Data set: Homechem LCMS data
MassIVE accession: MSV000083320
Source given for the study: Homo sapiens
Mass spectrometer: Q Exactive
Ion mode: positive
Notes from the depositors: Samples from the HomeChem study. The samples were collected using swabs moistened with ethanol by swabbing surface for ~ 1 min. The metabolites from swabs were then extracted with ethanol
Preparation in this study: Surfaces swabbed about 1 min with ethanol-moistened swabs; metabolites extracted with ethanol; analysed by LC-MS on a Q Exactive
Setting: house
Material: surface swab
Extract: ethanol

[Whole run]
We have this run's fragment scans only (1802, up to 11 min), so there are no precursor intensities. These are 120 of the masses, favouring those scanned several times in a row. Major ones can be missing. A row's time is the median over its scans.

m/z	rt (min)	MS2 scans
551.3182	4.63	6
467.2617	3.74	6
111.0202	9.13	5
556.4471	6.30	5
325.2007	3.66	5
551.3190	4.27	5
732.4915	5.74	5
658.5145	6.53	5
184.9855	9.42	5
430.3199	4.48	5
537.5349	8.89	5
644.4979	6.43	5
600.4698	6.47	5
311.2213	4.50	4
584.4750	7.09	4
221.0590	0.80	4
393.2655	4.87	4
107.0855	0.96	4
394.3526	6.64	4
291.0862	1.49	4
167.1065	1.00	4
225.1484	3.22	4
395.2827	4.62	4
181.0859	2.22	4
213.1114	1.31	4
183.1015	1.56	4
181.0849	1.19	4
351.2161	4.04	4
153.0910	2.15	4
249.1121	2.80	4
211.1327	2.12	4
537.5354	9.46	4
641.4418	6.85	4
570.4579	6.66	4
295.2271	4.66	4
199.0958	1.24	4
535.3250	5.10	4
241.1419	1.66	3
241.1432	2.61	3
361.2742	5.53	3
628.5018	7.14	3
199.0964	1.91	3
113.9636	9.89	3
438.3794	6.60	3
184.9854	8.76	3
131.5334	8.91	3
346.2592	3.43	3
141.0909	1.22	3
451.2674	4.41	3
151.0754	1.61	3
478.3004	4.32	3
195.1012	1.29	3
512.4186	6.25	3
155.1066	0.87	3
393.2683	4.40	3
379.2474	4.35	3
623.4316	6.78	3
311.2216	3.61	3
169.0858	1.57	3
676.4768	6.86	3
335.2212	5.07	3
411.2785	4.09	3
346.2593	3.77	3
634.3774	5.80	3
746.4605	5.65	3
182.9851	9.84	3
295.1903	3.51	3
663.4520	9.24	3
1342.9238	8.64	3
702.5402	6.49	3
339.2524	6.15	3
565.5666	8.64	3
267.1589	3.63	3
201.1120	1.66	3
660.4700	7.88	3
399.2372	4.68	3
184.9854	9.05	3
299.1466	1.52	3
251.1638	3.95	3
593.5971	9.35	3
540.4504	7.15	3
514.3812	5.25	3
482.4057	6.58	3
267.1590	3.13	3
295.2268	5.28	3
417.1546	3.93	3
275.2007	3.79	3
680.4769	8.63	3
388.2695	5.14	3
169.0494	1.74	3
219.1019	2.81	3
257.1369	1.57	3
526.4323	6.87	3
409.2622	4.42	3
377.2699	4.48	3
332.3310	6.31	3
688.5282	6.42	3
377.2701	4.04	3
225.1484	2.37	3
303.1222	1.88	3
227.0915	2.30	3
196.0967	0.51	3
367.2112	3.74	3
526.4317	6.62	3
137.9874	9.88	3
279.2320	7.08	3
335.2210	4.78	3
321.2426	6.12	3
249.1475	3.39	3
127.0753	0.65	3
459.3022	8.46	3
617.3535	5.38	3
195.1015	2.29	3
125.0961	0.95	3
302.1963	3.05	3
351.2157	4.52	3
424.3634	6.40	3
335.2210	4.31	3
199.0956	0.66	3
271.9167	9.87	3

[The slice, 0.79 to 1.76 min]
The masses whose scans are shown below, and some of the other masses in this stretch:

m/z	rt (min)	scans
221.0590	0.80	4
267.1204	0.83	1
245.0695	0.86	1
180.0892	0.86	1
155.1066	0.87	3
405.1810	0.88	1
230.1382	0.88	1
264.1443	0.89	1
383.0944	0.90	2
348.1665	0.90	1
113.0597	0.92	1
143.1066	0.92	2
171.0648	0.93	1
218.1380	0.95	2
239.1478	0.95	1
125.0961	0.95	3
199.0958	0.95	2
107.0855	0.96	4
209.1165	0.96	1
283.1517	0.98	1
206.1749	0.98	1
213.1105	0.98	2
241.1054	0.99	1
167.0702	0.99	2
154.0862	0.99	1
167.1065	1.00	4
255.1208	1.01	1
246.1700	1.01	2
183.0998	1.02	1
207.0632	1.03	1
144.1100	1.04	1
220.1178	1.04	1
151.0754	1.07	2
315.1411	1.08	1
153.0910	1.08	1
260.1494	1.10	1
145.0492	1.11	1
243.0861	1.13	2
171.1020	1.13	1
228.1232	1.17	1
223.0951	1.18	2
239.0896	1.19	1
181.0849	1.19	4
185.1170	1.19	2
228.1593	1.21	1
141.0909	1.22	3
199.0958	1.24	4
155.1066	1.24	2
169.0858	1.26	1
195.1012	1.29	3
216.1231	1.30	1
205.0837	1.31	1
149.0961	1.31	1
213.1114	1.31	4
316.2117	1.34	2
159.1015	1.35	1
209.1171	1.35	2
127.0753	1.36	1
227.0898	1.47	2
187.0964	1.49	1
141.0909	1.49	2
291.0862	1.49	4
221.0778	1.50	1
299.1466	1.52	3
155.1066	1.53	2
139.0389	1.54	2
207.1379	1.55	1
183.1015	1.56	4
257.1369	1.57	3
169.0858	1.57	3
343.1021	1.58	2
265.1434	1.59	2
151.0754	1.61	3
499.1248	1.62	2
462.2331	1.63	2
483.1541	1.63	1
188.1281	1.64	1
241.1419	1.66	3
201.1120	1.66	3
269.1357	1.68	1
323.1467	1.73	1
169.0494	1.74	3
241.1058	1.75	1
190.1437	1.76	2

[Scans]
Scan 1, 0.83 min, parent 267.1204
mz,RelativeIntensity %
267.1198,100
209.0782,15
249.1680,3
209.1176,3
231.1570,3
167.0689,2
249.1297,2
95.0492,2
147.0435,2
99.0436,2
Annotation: Best ion formula, uncertain: C12H20NaO5+.
Annotated peaks:
267.1198 = C12H20NaO5+ (precursor)
209.1176 = C12H17O3+
209.0782 = C9H14NaO4+ loss of C3H6O
147.0435 = C9H7O2+
99.0436 = C5H7O2+
95.0492 = C6H7O+

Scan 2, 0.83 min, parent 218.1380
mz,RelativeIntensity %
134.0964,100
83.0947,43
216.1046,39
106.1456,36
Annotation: Best ion formula, uncertain: C10H20NO4+. Some main peaks are unassigned, so the spectrum may be mixed.

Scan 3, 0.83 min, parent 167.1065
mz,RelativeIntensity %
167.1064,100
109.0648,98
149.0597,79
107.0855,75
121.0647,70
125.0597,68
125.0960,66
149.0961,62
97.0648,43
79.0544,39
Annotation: C10H15O2+; most likely C10H14O2 as [M+H]+. No structure assigned.
Annotated peaks:
167.1064 = C10H15O2+ (precursor)
149.0961 = C10H13O+ loss of H2O
125.0597 = C7H9O2+ loss of C3H6
121.0647 = C8H9O+ loss of C2H6O
109.0648 = C7H9O+ loss of C3H6O
107.0855 = C8H11+ loss of C2H4O2
97.0648 = C6H9O+ loss of C4H6O
79.0544 = C6H7+ loss of C4H8O2

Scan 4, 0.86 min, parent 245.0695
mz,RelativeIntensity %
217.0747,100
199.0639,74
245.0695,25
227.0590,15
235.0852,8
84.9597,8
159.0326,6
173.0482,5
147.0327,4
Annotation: Reads as metal adduct ion.

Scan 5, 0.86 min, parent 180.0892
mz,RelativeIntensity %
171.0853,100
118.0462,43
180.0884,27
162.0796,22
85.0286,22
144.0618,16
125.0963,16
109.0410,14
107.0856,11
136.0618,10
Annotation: Neutral losses: H2O to 162.0796. Fragments with one fitting formula: 136.0618 C5H6N5+, 107.0856 C8H11+.

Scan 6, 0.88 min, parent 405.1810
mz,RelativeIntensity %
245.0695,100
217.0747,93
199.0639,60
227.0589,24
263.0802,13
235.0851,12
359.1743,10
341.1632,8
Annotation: Candidate ion formulas, none certain: C16H29N4O6S+, score 0.10.

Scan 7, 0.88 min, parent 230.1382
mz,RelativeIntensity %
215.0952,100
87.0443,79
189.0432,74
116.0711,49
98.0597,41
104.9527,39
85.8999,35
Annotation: The ion is C11H20NO4+. This scan alone may not settle the call.

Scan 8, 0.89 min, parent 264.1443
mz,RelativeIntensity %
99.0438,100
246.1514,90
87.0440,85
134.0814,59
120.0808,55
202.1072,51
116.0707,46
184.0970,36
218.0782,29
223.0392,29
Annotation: C11H22NO6+; most likely C11H21NO6 as [M+H]+. No structure assigned.
Candidates for C11H21NO6 [M+H]+, with the chance of each:
CC(C)(CO)C(O)C(=O)NCCC(=O)OCCO (in silico), p=0.20
other, p=0.80
Annotated peaks:
202.1072 = C9H16NO4+ loss of C2H6O2
184.0970 = C9H14NO3+
134.0814 = C5H12NO3+
120.0808 = C8H10N+
116.0707 = C5H10NO2+
99.0438 = C5H7O2+
87.0440 = C4H7O2+

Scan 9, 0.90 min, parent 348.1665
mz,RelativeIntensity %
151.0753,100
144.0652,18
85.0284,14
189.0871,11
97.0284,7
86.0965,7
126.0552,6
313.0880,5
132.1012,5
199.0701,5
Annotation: Tentatively COc1cc(CCO)ccc1OC1OC(CO)C(O)C(O)C1O or a related isomer (C15H22O8, [M+NH4]+).
Annotated peaks:
151.0753 = C9H11O2+
97.0284 = C5H5O2+
85.0284 = C4H5O2+

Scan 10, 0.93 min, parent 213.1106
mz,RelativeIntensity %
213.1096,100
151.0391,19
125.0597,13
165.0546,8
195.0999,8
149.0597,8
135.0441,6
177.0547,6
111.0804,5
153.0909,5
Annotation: Best ion formula, uncertain: C9H18NaO4+. The call may need more than this one scan.

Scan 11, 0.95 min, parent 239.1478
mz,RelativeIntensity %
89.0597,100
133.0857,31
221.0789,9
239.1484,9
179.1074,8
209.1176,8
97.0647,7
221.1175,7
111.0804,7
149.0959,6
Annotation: Best ion formula, uncertain: C10H23O6+. This scan alone may not settle the call.
Candidates for C10H22O6 [M+H]+, with the chance of each:
pentaethylene glycol, OCCOCCOCCOCCOCCO, p=0.27
other, p=0.73
Annotated peaks:
239.1484 = C10H23O6+ (precursor)
149.0959 = C10H13O+
133.0857 = C6H13O3+
111.0804 = C7H11O+
97.0647 = C6H9O+
89.0597 = C4H9O2+

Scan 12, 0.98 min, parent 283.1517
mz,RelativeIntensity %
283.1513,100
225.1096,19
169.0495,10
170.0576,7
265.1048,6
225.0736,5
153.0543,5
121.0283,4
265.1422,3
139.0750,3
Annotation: Best ion formula, uncertain: C13H24NaO5+.
Annotated peaks:
283.1513 = C13H24NaO5+ (precursor)
225.1096 = C10H18NaO4+ loss of C3H6O
225.0736 = C9H14NaO5+ loss of C4H10
153.0543 = C8H9O3+
139.0750 = C8H11O2+
121.0283 = C7H5O2+

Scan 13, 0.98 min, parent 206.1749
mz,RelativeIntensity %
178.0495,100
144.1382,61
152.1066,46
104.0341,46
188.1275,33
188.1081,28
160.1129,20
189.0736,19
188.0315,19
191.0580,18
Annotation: Best ion formula, uncertain: C10H24NO3+. This scan alone may not settle the call.

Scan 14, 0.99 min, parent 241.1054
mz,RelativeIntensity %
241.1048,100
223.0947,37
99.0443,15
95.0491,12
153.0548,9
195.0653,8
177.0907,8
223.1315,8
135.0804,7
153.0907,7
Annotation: Best ion formula, uncertain: C10H18NaO5+. This ion alone may not settle the call.
Annotated peaks:
241.1048 = C10H18NaO5+ (precursor)
223.0947 = C10H16NaO4+ loss of H2O
153.0907 = C9H13O2+
153.0548 = C8H9O3+
99.0443 = C5H7O2+
95.0491 = C6H7O+

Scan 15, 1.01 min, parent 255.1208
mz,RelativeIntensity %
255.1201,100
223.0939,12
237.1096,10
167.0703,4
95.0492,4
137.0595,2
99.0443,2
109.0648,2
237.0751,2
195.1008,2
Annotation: Best ion formula, uncertain: C11H20NaO5+.
Annotated peaks:
255.1201 = C11H20NaO5+ (precursor)
237.1096 = C11H18NaO4+ loss of H2O
223.0939 = C10H16NaO4+ loss of CH4O
195.1008 = C11H15O3+
167.0703 = C9H11O3+
137.0595 = C8H9O2+
109.0648 = C7H9O+
99.0443 = C5H7O2+
95.0492 = C6H7O+

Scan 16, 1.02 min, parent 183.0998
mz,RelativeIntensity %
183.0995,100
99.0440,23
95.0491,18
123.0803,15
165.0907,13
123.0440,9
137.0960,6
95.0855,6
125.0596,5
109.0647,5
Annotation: Fragments with one fitting formula: 137.0960 C9H13O+, 125.0596 C7H9O2+, 123.0440 C7H7O2+, 109.0647 C7H9O+, 99.0440 C5H7O2+, 95.0855 C7H11+, 95.0491 C6H7O+.

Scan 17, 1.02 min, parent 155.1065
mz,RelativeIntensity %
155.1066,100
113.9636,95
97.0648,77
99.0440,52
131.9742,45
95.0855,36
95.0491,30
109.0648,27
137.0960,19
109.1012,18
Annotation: C9H15O2+; most likely C9H14O2 as [M+H]+. No structure assigned.
Annotated peaks:
155.1066 = C9H15O2+ (precursor)
137.0960 = C9H13O+ loss of H2O
109.1012 = C8H13+ loss of CH2O2
109.0648 = C7H9O+ loss of C2H6O
99.0440 = C5H7O2+ loss of C4H8
97.0648 = C6H9O+ loss of C3H6O
95.0855 = C7H11+ loss of C2H4O2
95.0491 = C6H7O+ loss of C3H8O

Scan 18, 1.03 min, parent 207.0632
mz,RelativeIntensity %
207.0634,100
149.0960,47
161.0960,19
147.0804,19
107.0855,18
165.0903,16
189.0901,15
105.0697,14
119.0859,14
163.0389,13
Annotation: Best ion formula, uncertain: C9H12NaO4+. This ion alone may not settle the call.

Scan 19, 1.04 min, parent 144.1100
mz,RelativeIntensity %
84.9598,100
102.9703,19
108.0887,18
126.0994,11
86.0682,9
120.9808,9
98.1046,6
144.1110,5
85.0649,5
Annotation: The ion is C8H15O2+. What was isolated is the M+1 isotope of that ion.

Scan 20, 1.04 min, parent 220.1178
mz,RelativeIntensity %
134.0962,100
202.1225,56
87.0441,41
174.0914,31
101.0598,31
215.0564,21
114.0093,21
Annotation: Best ion formula, uncertain: C9H18NO5+. This scan alone may not settle the call.

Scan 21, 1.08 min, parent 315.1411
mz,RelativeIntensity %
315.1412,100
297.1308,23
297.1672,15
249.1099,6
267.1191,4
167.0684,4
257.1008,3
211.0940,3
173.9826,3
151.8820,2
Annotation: Best ion formula, uncertain: C13H24NaO7+.
Annotated peaks:
315.1412 = C13H24NaO7+ (precursor)
297.1308 = C13H22NaO6+ loss of H2O
267.1191 = C12H20NaO5+ loss of CH4O2
211.0940 = C9H16NaO4+
167.0684 = C7H12NaO3+

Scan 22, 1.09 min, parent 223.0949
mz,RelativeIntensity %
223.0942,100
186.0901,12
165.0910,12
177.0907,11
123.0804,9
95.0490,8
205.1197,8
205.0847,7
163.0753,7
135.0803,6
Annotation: C10H16NaO4+; most likely C10H16O4 as [M+Na]+. No structure assigned. This scan alone may not settle the call.
Annotated peaks:
223.0942 = C10H16NaO4+ (precursor)
165.0910 = C10H13O2+
163.0753 = C10H11O2+
95.0490 = C6H7O+

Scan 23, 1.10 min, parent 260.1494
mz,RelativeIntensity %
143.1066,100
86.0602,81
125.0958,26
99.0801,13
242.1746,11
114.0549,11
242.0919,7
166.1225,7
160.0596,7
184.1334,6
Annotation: Best ion formula, uncertain: C12H22NO5+.
Annotated peaks:
184.1334 = C10H18NO2+ loss of C2H4O3
166.1225 = C10H16NO+ loss of C2H6O4
160.0596 = C6H10NO4+
143.1066 = C8H15O2+
114.0549 = C5H8NO2+
99.0801 = C6H11O+
86.0602 = C4H8NO+

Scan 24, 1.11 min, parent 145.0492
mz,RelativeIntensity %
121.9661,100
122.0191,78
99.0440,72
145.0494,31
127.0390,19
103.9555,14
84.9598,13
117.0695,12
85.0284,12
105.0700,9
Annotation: The ion is C6H9O4+. This scan alone may not settle the call. Some main peaks are unassigned, so the spectrum may be mixed.

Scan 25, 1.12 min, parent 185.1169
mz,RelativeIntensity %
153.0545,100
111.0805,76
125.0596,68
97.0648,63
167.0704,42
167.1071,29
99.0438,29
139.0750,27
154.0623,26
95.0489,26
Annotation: C10H17O3+; most likely C10H16O3 as [M+H]+. No structure assigned.
Annotated peaks:
167.1071 = C10H15O2+ loss of H2O
139.0750 = C8H11O2+ loss of C2H6O
125.0596 = C7H9O2+ loss of C3H8O
111.0805 = C7H11O+ loss of C3H6O2
99.0438 = C5H7O2+ loss of C5H10O
97.0648 = C6H9O+ loss of C4H8O2
95.0489 = C6H7O+ loss of C4H10O2

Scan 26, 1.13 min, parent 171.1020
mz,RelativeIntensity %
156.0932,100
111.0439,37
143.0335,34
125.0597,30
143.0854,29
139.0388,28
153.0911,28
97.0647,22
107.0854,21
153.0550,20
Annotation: C9H15O3+; most likely C9H14O3 as [M+H]+. No structure assigned.
Candidates for C9H14O3 [M+H]+, with the chance of each:
4-hydroxybut-2-enyl 2-methylbut-2-enoate, CC=C(C)C(=O)OCC=CCO, p=0.15
4-hydroxybut-2-enyl 3-methylbut-2-enoate, CC(C)=CC(=O)OCC=CCO, p=0.07
2-(Diethoxymethyl)furan, CCOC(OCC)c1ccco1, p=0.04
other, p=0.74
Annotated peaks:
153.0911 = C9H13O2+ loss of H2O
125.0597 = C7H9O2+ loss of C2H6O
111.0439 = C6H7O2+ loss of C3H8O
107.0854 = C8H11+ loss of CH2O2 + H2O
97.0647 = C6H9O+ loss of C3H6O2

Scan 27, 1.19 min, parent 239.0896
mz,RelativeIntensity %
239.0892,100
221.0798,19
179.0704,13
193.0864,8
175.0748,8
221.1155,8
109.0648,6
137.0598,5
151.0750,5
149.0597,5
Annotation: C10H16NaO5+; most likely C10H16O5 as [M+Na]+. No structure assigned. This scan alone may not settle the call.
Annotated peaks:
239.0892 = C10H16NaO5+ (precursor)
179.0704 = C10H11O3+
151.0750 = C9H11O2+
149.0597 = C9H9O2+
137.0598 = C8H9O2+
109.0648 = C7H9O+

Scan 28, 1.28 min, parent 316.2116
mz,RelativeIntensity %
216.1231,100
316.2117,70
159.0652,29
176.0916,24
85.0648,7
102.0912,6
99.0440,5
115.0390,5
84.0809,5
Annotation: Tentatively COC(=O)CCC(=O)OCCN1C(C)(C)CC(O)CC1(C)C (C16H29NO5, [M+H]+).
Candidates for C16H29NO5 [M+H]+, with the chance of each:
COC(=O)CCC(=O)OCCN1C(C)(C)CC(O)CC1(C)C, p=0.66
C=C(CC(=O)OC)OOCCN1C(C)(C)CC(O)CC1(C)C, p=0.06
COC(=O)CCC(=O)OCCN1C(C)(C)CCC(O)C1(C)C, p=0.03
other, p=0.25
Annotated peaks:
316.2117 = C16H30NO5+ (precursor)
216.1231 = C10H18NO4+
176.0916 = C7H14NO4+
159.0652 = C7H11O4+
115.0390 = C5H7O3+
102.0912 = C5H12NO+
99.0440 = C5H7O2+
85.0648 = C5H9O+
84.0809 = C5H10N+

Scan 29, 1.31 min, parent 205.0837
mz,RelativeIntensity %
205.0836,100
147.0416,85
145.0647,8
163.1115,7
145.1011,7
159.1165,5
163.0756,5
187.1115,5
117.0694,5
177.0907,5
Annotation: Best ion formula, uncertain: C10H14NaO3+.
Candidates for C10H14O3 [M+Na]+, with the chance of each:
2,2,6-trimethyl-7,7a-dihydro-3aH-1,3-benzodioxol-4-one, CC1=CC(=O)C2OC(C)(C)OC2C1, p=0.09
2,2-dimethyl-4,4a,8,8a-tetrahydro-1,3-benzodioxin-5-one, CC1(C)OCC2C(=O)C=CCC2O1, p=0.07
5-[(4S)-2,2-dimethyl-1,3-dioxolan-4-yl]penta-2,4-dienal, CC1(C)OCC(C=CC=CC=O)O1, p=0.06
2,2,3a-trimethyl-4,7a-dihydro-1,3-benzodioxol-5-one, CC1(C)OC2C=CC(=O)CC2(C)O1, p=0.04
2,2,7a-trimethyl-3a,4-dihydro-1,3-benzodioxol-5-one, CC1(C)OC2CC(=O)C=CC2(C)O1, p=0.03
other, p=0.71
Annotated peaks:
205.0836 = C10H14NaO3+ (precursor)
163.0756 = C10H11O2+
147.0416 = C7H8NaO2+ loss of C3H6O
145.0647 = C10H9O+
117.0694 = C9H9+

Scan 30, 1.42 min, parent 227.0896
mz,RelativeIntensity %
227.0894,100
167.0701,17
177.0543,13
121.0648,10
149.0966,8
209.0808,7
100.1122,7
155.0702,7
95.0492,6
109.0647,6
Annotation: Best ion formula, uncertain: C9H16NaO5+.
Annotated peaks:
227.0894 = C9H16NaO5+ (precursor)
167.0701 = C9H11O3+
155.0702 = C8H11O3+
121.0648 = C8H9O+
109.0647 = C7H9O+
95.0492 = C6H7O+

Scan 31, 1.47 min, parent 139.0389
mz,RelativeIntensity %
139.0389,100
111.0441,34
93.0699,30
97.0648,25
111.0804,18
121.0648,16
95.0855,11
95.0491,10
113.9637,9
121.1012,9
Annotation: The ion is C7H7O3+.

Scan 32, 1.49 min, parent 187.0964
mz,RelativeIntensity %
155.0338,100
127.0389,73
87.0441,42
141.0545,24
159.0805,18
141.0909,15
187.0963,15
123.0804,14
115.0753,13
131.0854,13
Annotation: Best ion formula, uncertain: C9H15O4+.
Annotated peaks:
187.0963 = C9H15O4+ (precursor)
141.0909 = C8H13O2+ loss of CH2O2
141.0545 = C7H9O3+ loss of C2H6O
127.0389 = C6H7O3+ loss of C3H8O
115.0753 = C6H11O2+ loss of C3H4O2
87.0441 = C4H7O2+

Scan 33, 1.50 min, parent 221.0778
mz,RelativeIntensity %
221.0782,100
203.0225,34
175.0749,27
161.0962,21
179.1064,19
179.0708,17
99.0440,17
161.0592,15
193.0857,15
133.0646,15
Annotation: Best ion formula, uncertain: C10H14NaO4+. This scan alone may not settle the call.

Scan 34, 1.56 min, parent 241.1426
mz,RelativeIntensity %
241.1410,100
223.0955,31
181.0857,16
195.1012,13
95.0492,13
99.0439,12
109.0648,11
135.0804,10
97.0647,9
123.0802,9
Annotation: Neutral losses: C2H6O to 195.1012. Fragments with one fitting formula: 109.0648 C7H9O+, 99.0439 C5H7O2+, 97.0647 C6H9O+, 95.0492 C6H7O+.

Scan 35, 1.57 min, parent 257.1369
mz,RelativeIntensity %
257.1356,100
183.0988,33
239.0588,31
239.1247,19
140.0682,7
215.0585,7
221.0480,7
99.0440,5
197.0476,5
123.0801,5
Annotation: Best ion formula, uncertain: C11H22NaO5+.
Annotated peaks:
257.1356 = C11H22NaO5+ (precursor)
239.1247 = C11H20NaO4+ loss of H2O
183.0988 = C8H16NaO3+ loss of C3H6O2
99.0440 = C5H7O2+

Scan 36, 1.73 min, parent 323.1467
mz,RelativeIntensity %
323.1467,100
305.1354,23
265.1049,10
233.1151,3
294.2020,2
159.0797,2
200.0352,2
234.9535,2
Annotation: Best ion formula, uncertain: C15H24NaO6+.
Annotated peaks:
323.1467 = C15H24NaO6+ (precursor)
305.1354 = C15H22NaO5+ loss of H2O
265.1049 = C12H18NaO5+ loss of C3H6O
233.1151 = C12H18NaO3+ loss of C3H6O3
159.0797 = C11H11O+

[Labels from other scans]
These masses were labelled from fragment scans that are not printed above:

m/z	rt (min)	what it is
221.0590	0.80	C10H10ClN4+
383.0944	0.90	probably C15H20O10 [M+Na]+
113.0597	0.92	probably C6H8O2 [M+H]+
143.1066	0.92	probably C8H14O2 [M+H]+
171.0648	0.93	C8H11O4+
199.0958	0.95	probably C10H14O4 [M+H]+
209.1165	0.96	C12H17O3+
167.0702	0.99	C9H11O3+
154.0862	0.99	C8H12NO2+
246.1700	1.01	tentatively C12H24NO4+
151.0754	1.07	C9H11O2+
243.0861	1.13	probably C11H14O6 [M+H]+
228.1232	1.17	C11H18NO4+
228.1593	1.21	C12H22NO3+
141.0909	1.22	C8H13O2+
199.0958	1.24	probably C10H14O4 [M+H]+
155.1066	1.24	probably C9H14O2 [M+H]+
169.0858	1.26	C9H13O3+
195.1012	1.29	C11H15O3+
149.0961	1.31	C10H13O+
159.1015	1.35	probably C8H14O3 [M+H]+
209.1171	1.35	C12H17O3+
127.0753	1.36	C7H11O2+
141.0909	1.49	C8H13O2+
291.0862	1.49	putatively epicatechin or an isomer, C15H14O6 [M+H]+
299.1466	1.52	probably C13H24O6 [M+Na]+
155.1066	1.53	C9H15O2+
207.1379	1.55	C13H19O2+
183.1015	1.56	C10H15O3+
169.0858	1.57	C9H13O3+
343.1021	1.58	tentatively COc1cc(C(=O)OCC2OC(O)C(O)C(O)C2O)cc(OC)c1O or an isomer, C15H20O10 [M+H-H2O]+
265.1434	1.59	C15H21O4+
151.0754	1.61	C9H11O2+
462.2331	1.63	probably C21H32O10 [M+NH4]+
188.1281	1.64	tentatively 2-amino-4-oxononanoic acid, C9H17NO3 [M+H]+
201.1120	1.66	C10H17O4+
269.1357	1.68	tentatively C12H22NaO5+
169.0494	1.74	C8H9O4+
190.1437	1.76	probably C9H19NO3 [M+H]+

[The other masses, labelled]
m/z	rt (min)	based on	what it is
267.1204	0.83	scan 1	tentatively C12H20NaO5+
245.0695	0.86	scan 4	probably a metal adduct ion
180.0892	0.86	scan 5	unassigned
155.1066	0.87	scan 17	probably C9H14O2 [M+H]+
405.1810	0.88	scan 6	unassigned
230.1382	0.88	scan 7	probably C11H20NO4+
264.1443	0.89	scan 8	probably C11H21NO6 [M+H]+
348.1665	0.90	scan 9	tentatively COc1cc(CCO)ccc1OC1OC(CO)C(O)C(O)C1O or an isomer, C15H22O8 [M+NH4]+
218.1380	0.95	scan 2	tentatively C10H20NO4+ (the spectrum may be mixed)
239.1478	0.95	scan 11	tentatively C10H23O6+
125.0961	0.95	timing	probably [M+H-H2O]+ of the molecule that gives 143.1066 (C8H14O2)
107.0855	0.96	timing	probably [M+H-2H2O]+ of the molecule that gives 143.1066 (C8H14O2)
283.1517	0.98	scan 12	tentatively C13H24NaO5+
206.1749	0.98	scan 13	tentatively C10H24NO3+
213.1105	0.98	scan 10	tentatively C9H18NaO4+
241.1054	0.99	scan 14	tentatively C10H18NaO5+
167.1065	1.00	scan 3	probably C10H14O2 [M+H]+
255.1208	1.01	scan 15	tentatively C11H20NaO5+
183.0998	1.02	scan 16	unassigned
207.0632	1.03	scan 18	tentatively C9H12NaO4+
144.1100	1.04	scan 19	perhaps an isotope peak of C8H15O2+
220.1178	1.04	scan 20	tentatively C9H18NO5+
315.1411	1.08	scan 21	tentatively C13H24NaO7+
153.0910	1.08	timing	probably [M+H-H2O]+ of the molecule that gives 171.1020 (C9H14O3)
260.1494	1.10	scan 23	tentatively C12H22NO5+
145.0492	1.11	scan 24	probably C6H9O4+ (the spectrum may be mixed)
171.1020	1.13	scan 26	probably C9H14O3 [M+H]+
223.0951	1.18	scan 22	probably C10H16O4 [M+Na]+
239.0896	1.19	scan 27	probably C10H16O5 [M+Na]+
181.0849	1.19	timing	probably [M+H-H2O]+ of the molecule that gives 199.0958 (C10H14O4)
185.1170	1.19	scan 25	probably C10H16O3 [M+H]+
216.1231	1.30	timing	probably [M+NH4]+ of the molecule that gives 199.0958 (C10H14O4)
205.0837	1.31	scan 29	tentatively C10H14NaO3+
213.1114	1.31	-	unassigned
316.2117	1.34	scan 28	tentatively COC(=O)CCC(=O)OCCN1C(C)(C)CC(O)CC1(C)C, C16H29NO5 [M+H]+, usually a lab contaminant
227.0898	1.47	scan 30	tentatively C9H16NaO5+
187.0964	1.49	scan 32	tentatively C9H15O4+
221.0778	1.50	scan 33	tentatively C10H14NaO4+
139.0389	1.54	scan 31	probably C7H7O3+
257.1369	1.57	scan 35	tentatively C11H22NaO5+
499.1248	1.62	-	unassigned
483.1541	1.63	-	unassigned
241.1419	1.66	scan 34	unassigned
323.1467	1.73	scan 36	tentatively C15H24NaO6+
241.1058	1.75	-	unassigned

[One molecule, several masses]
- At 0.92 min, 3 masses probably come from one molecule, C8H14O2: 143.1066 [M+H]+, 125.0961 [M+H-H2O]+ and 107.0855 [M+H-2H2O]+.
- At 1.13 min, 2 masses probably come from one molecule, C9H14O3: 171.1020 [M+H]+ and 153.0910 [M+H-H2O]+.
- At 1.24 min, 3 masses probably come from one molecule, C10H14O4: 199.0958 [M+H]+, 216.1231 [M+NH4]+ and 181.0849 [M+H-H2O]+.